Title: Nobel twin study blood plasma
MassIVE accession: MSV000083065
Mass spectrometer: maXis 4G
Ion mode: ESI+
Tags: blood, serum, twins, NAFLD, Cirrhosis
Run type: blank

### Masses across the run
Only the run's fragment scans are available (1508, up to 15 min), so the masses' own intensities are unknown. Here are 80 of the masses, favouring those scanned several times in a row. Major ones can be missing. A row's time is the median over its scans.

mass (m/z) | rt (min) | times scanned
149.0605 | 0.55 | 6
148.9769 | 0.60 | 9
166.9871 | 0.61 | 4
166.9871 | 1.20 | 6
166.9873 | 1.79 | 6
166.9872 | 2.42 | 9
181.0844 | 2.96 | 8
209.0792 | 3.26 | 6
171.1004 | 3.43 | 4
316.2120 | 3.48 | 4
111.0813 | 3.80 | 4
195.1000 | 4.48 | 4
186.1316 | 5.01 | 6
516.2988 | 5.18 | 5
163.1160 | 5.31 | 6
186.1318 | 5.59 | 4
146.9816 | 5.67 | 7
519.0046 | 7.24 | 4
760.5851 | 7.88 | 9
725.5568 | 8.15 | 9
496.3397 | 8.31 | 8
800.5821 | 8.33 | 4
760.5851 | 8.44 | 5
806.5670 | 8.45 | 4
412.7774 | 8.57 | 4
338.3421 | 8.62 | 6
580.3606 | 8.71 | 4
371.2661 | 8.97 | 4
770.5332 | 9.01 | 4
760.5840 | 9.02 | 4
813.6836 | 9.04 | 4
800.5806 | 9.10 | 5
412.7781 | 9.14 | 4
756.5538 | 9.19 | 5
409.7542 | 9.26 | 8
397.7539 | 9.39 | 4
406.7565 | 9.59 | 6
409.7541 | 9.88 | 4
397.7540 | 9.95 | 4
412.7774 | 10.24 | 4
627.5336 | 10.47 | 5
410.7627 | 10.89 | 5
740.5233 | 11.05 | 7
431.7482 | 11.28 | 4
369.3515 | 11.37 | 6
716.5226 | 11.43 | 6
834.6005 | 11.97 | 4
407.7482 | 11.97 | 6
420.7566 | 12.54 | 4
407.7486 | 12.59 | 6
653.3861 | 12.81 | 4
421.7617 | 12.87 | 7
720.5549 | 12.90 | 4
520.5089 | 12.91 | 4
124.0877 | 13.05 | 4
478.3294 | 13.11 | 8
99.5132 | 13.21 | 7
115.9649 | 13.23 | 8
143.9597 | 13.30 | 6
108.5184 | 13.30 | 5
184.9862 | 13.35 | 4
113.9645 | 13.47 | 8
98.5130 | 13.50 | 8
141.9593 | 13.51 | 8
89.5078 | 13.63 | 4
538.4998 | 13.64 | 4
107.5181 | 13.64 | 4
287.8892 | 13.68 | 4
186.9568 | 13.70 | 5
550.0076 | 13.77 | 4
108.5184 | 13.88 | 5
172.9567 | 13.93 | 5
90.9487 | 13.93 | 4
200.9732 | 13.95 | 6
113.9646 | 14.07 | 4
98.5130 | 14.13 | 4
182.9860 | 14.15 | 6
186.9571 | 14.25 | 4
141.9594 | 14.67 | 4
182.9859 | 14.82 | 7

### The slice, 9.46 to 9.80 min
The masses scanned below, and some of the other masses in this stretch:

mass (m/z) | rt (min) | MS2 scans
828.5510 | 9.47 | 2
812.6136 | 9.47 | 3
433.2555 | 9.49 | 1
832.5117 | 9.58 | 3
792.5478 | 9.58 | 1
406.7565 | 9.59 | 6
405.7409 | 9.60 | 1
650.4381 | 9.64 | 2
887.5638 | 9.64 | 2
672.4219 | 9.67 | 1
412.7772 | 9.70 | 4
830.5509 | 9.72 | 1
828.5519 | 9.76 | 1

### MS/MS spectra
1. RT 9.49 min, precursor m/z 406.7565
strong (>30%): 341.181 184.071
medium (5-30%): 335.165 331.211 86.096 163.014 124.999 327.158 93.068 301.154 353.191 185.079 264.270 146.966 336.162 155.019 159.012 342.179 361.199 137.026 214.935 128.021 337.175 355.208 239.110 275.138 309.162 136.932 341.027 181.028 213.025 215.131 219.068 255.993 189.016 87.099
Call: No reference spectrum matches. Formula: undetermined.

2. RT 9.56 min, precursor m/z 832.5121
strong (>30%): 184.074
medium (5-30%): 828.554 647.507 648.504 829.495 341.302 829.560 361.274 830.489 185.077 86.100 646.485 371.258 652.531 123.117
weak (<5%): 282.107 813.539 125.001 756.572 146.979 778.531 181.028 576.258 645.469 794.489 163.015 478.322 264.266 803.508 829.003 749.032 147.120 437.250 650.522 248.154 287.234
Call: Fragments: 371.258 C24H35O3+, 361.274 C23H37O3+, 184.074 C5H15NO4P+. Ion C46H75NO10P+, likely [M+H]+ of C46H74NO10P; structure open. Estimated probability 0.91.

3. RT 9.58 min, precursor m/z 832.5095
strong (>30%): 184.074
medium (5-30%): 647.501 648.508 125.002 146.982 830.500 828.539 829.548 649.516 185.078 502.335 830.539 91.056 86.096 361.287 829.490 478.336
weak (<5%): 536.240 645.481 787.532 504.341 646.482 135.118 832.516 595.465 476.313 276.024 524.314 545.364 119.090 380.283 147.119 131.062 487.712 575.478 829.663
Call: Assigned ions: 649.516 C43H69O4+, 536.240 C27H39NO8P+, 184.074 C5H15NO4P+, 86.096 C5H12N+. Ion C46H75NO10P+, likely [M+H]+ of C46H74NO10P; structure open. Estimated probability 0.75.

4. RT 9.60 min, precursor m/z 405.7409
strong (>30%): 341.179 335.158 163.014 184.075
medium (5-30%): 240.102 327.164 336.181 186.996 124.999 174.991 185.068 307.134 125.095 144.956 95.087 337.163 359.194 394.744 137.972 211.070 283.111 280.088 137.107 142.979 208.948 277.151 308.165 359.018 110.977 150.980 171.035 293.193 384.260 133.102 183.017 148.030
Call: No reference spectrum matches. Formula: undetermined.

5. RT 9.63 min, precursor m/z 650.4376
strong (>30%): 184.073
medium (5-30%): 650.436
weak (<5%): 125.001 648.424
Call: A weak lead: PC 25:1;O, C33H64NO9P, [M+H]+. This scan alone may not settle the call. Estimated probability 0.67.

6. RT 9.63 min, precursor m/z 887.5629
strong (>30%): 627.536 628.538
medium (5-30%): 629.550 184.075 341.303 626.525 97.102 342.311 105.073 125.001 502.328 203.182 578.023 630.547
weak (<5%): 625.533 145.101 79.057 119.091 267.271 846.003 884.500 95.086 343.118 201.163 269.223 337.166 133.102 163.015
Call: Assigned ions: 629.550 C41H73O4+, 627.536 C41H71O4+, 341.303 C21H41O3+, 145.101 C11H13+. Ion C47H84O13P+, likely [M+H]+ of C47H83O13P; structure open. Estimated probability 0.94. Class: Glycerophospholipids.

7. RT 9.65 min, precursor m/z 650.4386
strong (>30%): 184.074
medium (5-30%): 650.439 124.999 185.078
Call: Assigned ions: 184.074 C5H15NO4P+, 124.999 C2H6O4P+. A weak lead: PC 25:1;O, C33H64NO9P, [M+H]+. Estimated probability 0.54.

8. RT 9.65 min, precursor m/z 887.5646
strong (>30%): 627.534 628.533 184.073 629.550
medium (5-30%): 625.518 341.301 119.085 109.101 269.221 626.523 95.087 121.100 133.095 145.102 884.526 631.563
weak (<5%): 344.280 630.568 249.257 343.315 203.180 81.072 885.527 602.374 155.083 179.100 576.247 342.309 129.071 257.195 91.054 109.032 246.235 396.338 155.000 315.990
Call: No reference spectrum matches. Formula: undetermined.

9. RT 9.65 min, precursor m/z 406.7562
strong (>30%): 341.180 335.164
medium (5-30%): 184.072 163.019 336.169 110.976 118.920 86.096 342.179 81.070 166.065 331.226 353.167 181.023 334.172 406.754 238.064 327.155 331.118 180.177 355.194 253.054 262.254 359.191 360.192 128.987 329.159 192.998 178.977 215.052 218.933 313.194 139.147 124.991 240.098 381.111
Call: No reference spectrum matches. Formula: undetermined.

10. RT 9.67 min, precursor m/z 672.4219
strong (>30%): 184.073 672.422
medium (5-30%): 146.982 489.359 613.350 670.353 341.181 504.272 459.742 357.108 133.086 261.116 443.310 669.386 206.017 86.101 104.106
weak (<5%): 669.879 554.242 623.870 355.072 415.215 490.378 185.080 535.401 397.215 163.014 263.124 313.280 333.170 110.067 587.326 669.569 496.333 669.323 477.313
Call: Comes out with scan 5, and the two masses fit one molecule, C33H64NO9P, as [M+H]+ there and [M+Na]+ here. That would make the ion C33H64NNaO9P+.

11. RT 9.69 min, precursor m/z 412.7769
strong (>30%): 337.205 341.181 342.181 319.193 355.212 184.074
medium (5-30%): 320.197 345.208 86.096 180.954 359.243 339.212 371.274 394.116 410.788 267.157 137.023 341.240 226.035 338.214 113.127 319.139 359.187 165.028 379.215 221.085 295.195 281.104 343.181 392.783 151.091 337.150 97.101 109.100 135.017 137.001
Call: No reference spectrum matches. Formula: undetermined.

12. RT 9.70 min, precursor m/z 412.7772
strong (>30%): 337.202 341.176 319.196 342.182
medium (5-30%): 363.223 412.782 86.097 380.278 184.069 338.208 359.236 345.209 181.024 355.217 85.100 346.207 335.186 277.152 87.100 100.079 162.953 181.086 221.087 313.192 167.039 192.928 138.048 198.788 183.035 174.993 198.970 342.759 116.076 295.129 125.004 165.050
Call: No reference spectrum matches. Formula: undetermined.

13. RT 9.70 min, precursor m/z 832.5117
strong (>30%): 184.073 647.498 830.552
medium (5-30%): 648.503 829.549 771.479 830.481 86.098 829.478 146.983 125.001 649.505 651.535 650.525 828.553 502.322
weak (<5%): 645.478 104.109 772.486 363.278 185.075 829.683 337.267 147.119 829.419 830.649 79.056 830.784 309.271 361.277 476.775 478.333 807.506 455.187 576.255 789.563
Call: Assigned product ions: 651.535 C43H71O4+, 184.073 C5H15NO4P+. Ion C46H75NO10P+, likely [M+H]+ of C46H74NO10P; structure open. Estimated probability 0.91.

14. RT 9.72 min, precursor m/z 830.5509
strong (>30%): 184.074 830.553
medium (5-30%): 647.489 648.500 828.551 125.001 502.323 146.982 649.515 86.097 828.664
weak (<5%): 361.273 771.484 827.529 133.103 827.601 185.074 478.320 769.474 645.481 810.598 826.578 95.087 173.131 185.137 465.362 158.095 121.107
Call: Ion C44H81NO11P+, likely [M+H]+ of C44H80NO11P; structure open. This scan alone may not settle the call. Estimated probability 0.79.

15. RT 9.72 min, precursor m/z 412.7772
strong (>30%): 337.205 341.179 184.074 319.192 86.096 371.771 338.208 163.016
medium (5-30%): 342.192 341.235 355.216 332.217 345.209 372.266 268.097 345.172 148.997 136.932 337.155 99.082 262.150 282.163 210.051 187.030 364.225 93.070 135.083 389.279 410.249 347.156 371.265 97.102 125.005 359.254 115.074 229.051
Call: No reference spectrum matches. Formula: undetermined.

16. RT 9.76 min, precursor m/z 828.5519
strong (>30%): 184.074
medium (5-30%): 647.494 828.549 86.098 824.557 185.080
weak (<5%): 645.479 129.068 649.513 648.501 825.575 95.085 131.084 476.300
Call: Probably PC 40:9, C48H78NO8P, as [M+H]+. Estimated probability 0.75.

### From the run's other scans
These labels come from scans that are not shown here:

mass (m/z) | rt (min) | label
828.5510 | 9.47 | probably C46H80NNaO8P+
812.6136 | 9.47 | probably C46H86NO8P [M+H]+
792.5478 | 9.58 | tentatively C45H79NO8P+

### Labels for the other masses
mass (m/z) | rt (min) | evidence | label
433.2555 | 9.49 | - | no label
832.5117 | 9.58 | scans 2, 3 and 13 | probably C46H74NO10P [M+H]+
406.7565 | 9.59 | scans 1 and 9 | no label
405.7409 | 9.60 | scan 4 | no label
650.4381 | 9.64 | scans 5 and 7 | tentatively PC 25:1;O, C33H64NO9P [M+H]+
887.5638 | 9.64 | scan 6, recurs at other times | probably C47H83O13P [M+H]+ (perhaps background, or a peak's tail)
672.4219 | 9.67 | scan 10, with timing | probably [M+Na]+ of the molecule that gives 650.4381 (tentatively PC 25:1;O)
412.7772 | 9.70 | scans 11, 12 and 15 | no label
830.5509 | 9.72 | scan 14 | probably C44H80NO11P [M+H]+
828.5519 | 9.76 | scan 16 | likely PC 40:9, C48H78NO8P [M+H]+

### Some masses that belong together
- At 9.64 min, 2 masses probably come from one molecule, tentatively PC 25:1;O (C33H64NO9P): 650.4381 [M+H]+ and 672.4219 [M+Na]+.